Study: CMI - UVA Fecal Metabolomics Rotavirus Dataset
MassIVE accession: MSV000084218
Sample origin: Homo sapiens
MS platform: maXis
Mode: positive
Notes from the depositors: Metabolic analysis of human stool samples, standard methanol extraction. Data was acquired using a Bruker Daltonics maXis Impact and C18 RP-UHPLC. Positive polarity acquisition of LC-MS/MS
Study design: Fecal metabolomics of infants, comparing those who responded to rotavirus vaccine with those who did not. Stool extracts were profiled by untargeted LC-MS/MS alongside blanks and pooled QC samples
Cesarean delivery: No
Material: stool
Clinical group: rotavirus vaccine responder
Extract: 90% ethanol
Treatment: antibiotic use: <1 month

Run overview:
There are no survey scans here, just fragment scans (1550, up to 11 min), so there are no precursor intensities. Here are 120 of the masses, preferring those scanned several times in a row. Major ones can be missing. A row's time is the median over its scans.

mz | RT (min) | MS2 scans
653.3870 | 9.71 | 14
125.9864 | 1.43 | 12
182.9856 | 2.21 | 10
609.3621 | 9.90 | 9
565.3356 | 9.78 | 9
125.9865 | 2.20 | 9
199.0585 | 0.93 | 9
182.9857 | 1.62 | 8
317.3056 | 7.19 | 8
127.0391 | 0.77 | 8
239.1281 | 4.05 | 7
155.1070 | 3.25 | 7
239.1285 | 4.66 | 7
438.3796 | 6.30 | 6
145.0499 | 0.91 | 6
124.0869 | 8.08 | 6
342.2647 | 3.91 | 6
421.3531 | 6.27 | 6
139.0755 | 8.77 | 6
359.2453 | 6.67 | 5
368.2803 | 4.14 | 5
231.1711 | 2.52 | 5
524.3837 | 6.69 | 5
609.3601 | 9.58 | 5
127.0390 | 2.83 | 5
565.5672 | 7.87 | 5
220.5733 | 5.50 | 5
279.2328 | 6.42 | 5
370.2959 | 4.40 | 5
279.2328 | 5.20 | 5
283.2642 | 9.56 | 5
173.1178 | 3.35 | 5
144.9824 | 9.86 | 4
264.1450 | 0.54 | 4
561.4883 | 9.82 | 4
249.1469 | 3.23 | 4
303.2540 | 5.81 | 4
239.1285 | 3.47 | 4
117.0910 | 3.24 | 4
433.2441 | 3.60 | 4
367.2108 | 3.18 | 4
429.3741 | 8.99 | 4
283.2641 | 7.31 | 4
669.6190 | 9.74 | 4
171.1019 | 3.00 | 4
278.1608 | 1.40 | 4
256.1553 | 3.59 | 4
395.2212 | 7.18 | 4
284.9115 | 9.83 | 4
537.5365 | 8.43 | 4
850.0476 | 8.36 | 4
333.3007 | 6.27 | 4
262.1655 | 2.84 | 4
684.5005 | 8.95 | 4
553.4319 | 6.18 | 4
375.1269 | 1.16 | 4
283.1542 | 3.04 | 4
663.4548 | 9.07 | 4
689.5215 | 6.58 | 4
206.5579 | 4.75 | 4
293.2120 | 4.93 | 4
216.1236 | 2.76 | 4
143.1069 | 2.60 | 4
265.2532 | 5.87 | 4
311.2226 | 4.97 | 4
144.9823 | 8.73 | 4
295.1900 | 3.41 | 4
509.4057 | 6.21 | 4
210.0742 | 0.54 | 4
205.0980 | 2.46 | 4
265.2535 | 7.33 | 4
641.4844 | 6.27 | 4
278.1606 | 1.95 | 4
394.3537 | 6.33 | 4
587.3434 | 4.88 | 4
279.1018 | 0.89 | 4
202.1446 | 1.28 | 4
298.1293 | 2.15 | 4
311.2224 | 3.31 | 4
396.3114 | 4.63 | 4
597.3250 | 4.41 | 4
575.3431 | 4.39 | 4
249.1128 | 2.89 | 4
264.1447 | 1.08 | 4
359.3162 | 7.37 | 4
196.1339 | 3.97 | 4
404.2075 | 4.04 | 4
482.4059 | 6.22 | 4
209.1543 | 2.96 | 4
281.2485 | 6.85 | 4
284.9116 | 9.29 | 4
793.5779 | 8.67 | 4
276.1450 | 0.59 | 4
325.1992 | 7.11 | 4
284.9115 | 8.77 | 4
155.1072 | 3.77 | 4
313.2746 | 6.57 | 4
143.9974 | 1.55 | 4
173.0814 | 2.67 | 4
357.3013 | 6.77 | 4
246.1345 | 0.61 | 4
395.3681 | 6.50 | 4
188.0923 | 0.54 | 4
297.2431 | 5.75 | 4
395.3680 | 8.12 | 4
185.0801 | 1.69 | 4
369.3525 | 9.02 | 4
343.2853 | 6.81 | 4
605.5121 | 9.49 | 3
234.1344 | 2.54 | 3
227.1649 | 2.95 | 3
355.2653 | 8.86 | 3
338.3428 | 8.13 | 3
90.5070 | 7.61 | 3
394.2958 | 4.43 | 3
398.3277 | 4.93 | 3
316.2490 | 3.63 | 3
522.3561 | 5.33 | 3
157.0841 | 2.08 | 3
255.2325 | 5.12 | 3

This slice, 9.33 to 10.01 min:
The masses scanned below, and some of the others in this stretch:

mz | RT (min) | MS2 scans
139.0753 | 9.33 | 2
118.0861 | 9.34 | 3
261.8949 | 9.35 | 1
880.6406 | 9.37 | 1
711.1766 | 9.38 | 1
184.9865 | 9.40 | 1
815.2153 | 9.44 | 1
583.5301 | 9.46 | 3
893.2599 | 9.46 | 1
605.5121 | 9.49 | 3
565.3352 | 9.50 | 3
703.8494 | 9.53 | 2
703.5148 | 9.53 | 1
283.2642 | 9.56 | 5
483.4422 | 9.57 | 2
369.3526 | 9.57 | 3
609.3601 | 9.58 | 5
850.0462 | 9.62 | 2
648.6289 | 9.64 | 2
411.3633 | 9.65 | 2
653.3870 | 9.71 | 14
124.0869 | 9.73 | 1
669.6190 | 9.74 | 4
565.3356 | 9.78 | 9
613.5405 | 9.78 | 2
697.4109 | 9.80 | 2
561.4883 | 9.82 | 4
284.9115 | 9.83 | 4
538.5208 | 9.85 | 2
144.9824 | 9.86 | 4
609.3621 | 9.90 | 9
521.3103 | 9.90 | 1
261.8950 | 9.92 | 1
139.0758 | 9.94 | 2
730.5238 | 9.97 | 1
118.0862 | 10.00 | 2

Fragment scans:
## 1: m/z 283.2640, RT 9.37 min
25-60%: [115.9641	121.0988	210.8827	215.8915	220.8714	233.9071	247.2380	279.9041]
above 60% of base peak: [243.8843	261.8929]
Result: Best ion formula, uncertain: C18H35O2+. Much of the strong signal is not assigned to this ion.

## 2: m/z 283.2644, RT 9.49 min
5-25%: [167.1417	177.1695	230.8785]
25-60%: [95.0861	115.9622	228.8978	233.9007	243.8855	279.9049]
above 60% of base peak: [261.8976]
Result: Best ion formula, uncertain: C18H35O2+. A better scan would help confirm this. Much of the strong signal is not assigned to this ion.

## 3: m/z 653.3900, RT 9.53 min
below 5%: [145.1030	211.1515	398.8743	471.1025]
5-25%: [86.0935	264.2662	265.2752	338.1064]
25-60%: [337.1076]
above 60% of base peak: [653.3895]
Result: Best ion formula, uncertain: C35H57O11+. A better scan would help confirm this.
Peak formulas, by exact mass:
653.3895 C35H57O11+ precursor
337.1076 C20H17O5+

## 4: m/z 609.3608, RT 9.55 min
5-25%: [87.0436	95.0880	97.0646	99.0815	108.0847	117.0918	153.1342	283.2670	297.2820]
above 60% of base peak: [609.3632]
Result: Low-mass fragments fit 97.0646 C6H9O+, 87.0436 C4H7O2+.

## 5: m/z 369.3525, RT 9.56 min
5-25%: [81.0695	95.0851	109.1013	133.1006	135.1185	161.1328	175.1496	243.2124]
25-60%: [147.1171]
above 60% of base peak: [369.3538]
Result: [M+H-2H2O]+ of C27H48O2; a weak lead is 5-beta-cholestan-3-beta,6-beta-diol, CC(C)CCCC(C)C1CCC2C3CC(O)C4CC(O)CCC4(C)C3CCC12C or something close to it. Class: Steroids and steroid derivatives.
Peak formulas, by exact mass:
369.3538 C27H45+ precursor
161.1328 C12H17+
147.1171 C11H15+
133.1006 C10H13+
109.1013 C8H13+
95.0851 C7H11+
81.0695 C6H9+

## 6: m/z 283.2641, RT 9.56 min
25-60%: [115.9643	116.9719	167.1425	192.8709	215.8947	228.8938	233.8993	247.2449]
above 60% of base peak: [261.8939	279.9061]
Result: Best ion formula, uncertain: C18H35O2+. Much of the strong signal is not assigned to this ion.

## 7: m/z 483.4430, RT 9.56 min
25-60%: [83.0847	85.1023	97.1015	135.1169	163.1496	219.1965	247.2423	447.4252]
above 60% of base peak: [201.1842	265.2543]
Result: Best ion formula, uncertain: C30H59O4+.

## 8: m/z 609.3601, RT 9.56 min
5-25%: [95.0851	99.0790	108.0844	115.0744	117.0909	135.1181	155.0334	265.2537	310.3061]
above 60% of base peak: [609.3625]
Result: Low-mass fragments fit 117.0909 C6H13O2+, 95.0851 C7H11+.

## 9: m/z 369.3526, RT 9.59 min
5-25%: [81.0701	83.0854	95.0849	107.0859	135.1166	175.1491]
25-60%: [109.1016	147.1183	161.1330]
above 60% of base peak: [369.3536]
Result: [M+H-H2O]+ of C27H46O; best candidate, uncertain: Cholesterol, CC(C)CCCC(C)C1CCC2C3CC=C4CC(O)CCC4(C)C3CCC12C. Class: Steroids and steroid derivatives.
Peak formulas, by exact mass:
369.3536 C27H45+ precursor
175.1491 C13H19+
161.1330 C12H17+
135.1166 C10H15+
109.1016 C8H13+
107.0859 C8H11+
95.0849 C7H11+
83.0854 C6H11+
81.0701 C6H9+
Structure candidates for C27H46O [M+H-H2O]+, most likely first:
Cholesterol, CC(C)CCCC(C)C1CCC2C3CC=C4CC(O)CCC4(C)C3CCC12C (60%)
something else (40%)

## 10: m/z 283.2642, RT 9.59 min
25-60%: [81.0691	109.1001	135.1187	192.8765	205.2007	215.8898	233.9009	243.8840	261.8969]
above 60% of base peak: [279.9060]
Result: Best ion formula, uncertain: C18H35O2+. Much of the strong signal is not assigned to this ion.

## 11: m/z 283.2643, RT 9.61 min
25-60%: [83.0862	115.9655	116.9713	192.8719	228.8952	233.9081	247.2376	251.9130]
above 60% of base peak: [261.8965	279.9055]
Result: Best ion formula, uncertain: C18H35O2+. Much of the strong signal is not assigned to this ion.

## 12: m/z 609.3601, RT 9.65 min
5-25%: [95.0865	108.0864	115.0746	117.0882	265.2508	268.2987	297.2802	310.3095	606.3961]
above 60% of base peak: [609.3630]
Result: No annotation.

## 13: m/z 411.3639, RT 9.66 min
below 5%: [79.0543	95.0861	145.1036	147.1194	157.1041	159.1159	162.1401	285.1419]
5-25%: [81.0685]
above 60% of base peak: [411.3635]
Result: Composition C29H47O+; not identified further. A better scan would help confirm this.

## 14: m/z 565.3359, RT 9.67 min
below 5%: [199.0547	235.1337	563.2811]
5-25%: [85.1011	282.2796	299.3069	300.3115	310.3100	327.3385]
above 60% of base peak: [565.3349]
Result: Low-mass fragments fit 85.1011 C6H13+.

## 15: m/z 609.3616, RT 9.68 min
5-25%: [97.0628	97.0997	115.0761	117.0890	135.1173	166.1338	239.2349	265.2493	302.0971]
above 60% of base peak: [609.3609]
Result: Low-mass fragments fit 166.1338 C9H16N3+, 135.1173 C10H15+.

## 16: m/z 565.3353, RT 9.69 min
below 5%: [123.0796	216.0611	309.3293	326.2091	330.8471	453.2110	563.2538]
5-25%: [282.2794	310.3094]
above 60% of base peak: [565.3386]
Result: Not annotated.

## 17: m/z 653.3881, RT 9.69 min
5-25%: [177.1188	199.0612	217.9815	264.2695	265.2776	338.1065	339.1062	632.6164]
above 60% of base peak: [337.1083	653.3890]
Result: Best ion formula, uncertain: C35H57O11+. A better scan would help confirm this.
Peak formulas, by exact mass:
653.3890 C35H57O11+ precursor
337.1083 C20H17O5+
199.0612 C9H11O5+

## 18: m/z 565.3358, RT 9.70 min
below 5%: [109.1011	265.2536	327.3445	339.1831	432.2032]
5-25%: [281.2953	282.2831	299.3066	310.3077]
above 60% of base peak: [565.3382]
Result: Low-mass fragments fit 109.1011 C8H13+.

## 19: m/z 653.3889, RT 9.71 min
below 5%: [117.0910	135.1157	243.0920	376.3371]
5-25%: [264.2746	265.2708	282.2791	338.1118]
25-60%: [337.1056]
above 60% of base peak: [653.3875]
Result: Best ion formula, uncertain: C35H57O11+. A better scan would help confirm this.

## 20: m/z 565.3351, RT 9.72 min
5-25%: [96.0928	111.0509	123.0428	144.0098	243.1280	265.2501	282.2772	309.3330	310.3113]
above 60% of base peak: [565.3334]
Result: Not annotated.

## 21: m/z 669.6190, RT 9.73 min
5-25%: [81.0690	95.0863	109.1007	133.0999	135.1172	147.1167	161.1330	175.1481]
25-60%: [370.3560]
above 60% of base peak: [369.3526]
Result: [M+H]+ of C45H80O3; a weak lead is CCCCCCC(O)CCCCCCCCCCC(=O)OC1CCC2(C)C(=CCC3C2CCC2(C)C(C(C)CCCC(C)C)CCC32)C1 or something close to it. Class: Steroids and steroid derivatives.
Peak formulas, by exact mass:
369.3526 C27H45+
175.1481 C13H19+
161.1330 C12H17+
147.1167 C11H15+
135.1172 C10H15+
109.1007 C8H13+
95.0863 C7H11+
81.0690 C6H9+
Structure candidates for C45H80O3 [M+H]+, most likely first:
CCCCCCC(O)CCCCCCCCCCC(=O)OC1CCC2(C)C(=CCC3C2CCC2(C)C(C(C)CCCC(C)C)CCC32)C1 (8%)
CC(C)CCCC(C)C1CCC2C3CC=C4CC(OC(=O)CCCCCCCCCCCCCCCCCO)CCC4(C)C3CCC12C (8%)
something else (84%)

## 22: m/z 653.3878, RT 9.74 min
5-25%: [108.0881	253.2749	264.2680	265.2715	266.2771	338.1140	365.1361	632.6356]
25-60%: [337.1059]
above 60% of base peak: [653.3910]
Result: No annotation.

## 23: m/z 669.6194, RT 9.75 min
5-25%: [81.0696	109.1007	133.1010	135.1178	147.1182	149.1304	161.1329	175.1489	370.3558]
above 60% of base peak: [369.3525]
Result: [M+H]+ of C45H80O3; a weak lead is CCCCCCC(O)CCCCCCCCCCC(=O)OC1CCC2(C)C(=CCC3C2CCC2(C)C(C(C)CCCC(C)C)CCC32)C1 or something close to it. Class: Steroids and steroid derivatives.
Peak formulas, by exact mass:
369.3525 C27H45+
175.1489 C13H19+
161.1329 C12H17+
135.1178 C10H15+
133.1010 C10H13+
109.1007 C8H13+
81.0696 C6H9+
Structure candidates for C45H80O3 [M+H]+, most likely first:
CCCCCCC(O)CCCCCCCCCCC(=O)OC1CCC2(C)C(=CCC3C2CCC2(C)C(C(C)CCCC(C)C)CCC32)C1 (8%)
CC(C)CCCC(C)C1CCC2C3CC=C4CC(OC(=O)CCCCCCCCCCCCCCCCCO)CCC4(C)C3CCC12C (8%)
something else (84%)

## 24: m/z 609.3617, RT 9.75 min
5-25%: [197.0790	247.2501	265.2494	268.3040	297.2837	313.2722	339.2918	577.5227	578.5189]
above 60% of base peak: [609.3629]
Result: Not annotated.

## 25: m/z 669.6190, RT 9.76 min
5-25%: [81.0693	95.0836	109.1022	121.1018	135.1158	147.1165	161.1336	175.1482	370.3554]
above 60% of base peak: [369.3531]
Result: [M+H]+ of C45H80O3; a weak lead is CCCCCCC(O)CCCCCCCCCCC(=O)OC1CCC2(C)C(=CCC3C2CCC2(C)C(C(C)CCCC(C)C)CCC32)C1 or something close to it.
Peak formulas, by exact mass:
369.3531 C27H45+
175.1482 C13H19+
161.1336 C12H17+
147.1165 C11H15+
121.1018 C9H13+
109.1022 C8H13+
81.0693 C6H9+
Structure candidates for C45H80O3 [M+H]+, most likely first:
CCCCCCC(O)CCCCCCCCCCC(=O)OC1CCC2(C)C(=CCC3C2CCC2(C)C(C(C)CCCC(C)C)CCC32)C1 (8%)
CC(C)CCCC(C)C1CCC2C3CC=C4CC(OC(=O)CCCCCCCCCCCCCCCCCO)CCC4(C)C3CCC12C (8%)
something else (84%)

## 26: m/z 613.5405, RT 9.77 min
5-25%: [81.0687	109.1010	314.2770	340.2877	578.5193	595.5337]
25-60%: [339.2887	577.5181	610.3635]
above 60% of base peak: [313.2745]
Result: Composition C37H73O6+; not identified further. A better scan would help confirm this.
Peak formulas, by exact mass:
577.5181 C37H69O4+
339.2887 C21H39O3+
313.2745 C19H37O3+
109.1010 C8H13+

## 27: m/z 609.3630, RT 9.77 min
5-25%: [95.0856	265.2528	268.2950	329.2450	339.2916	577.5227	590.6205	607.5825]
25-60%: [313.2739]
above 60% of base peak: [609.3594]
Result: Best ion formula, uncertain: C31H54NaO10+.

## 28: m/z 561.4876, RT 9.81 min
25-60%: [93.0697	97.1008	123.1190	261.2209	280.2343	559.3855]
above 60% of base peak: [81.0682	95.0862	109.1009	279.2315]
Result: Composition C36H65O4+; not identified further. A better scan would help confirm this.
Peak formulas, by exact mass:
279.2315 C18H31O2+
261.2209 C18H29O+
109.1009 C8H13+
97.1008 C7H13+
95.0862 C7H11+
93.0697 C7H9+

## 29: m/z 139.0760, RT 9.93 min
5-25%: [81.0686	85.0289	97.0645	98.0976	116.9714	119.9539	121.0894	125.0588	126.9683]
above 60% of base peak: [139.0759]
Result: Composition C8H11O2+; not identified further. A better scan would help confirm this.

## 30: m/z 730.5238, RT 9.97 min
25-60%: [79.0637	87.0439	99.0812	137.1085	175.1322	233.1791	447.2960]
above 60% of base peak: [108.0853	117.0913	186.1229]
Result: Low-mass fragments fit 117.0913 C6H13O2+, 87.0439 C4H7O2+.

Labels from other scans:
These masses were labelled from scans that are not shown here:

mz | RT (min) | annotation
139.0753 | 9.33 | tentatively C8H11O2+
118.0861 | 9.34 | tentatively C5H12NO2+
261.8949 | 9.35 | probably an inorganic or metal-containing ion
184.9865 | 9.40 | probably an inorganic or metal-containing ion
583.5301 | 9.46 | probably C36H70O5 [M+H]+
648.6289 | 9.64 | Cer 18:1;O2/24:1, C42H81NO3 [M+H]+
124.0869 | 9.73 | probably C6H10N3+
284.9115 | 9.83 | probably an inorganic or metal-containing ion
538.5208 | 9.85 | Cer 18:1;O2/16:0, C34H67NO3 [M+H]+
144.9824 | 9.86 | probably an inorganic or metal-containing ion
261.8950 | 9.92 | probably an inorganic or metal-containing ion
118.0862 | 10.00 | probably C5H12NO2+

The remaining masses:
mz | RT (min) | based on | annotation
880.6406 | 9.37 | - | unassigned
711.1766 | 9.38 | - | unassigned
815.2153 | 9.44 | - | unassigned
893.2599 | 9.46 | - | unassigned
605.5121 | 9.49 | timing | probably [M+Na]+ of the molecule that gives 583.5301 (C36H70O5)
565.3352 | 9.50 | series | likely an ethoxylated polymer, in a series with steps of C2H4O
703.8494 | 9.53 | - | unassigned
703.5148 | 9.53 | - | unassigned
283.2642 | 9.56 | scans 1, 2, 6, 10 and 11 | tentatively C18H35O2+ (the spectrum may be mixed)
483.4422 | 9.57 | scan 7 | tentatively C30H59O4+
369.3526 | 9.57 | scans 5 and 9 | tentatively 5-beta-cholestan-3-beta,6-beta-diol or an isomer, C27H48O2 [M+H-2H2O]+
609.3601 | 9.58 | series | likely an ethoxylated polymer, in a series with steps of C2H4O
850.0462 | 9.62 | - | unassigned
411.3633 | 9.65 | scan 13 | probably C29H47O+
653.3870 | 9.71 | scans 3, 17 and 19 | tentatively C35H57O11+, in a PEG-type series, so probably a contaminant
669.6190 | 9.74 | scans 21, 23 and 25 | tentatively CCCCCCC(O)CCCCCCCCCCC(=O)OC1CCC2(C)C(=CCC3C2CCC2(C)C(C(C)CCCC(C)C)CCC32)C1 or an isomer, C45H80O3 [M+H]+
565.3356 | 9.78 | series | likely an ethoxylated polymer, in a series with steps of C2H4O
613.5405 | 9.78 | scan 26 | probably C37H73O6+
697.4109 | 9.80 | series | likely an ethoxylated polymer, in a series with steps of C2H4O
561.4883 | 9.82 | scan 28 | probably C36H65O4+
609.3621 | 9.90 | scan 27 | tentatively C31H54NaO10+, in a PEG-type series, so probably a contaminant
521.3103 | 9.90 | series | likely an ethoxylated polymer, in a series with steps of C2H4O
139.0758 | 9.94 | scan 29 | probably C8H11O2+
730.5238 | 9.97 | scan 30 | unassigned

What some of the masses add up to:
- At 9.46 min, 2 masses probably come from one molecule, C36H70O5: 583.5301 [M+H]+ and 605.5121 [M+Na]+.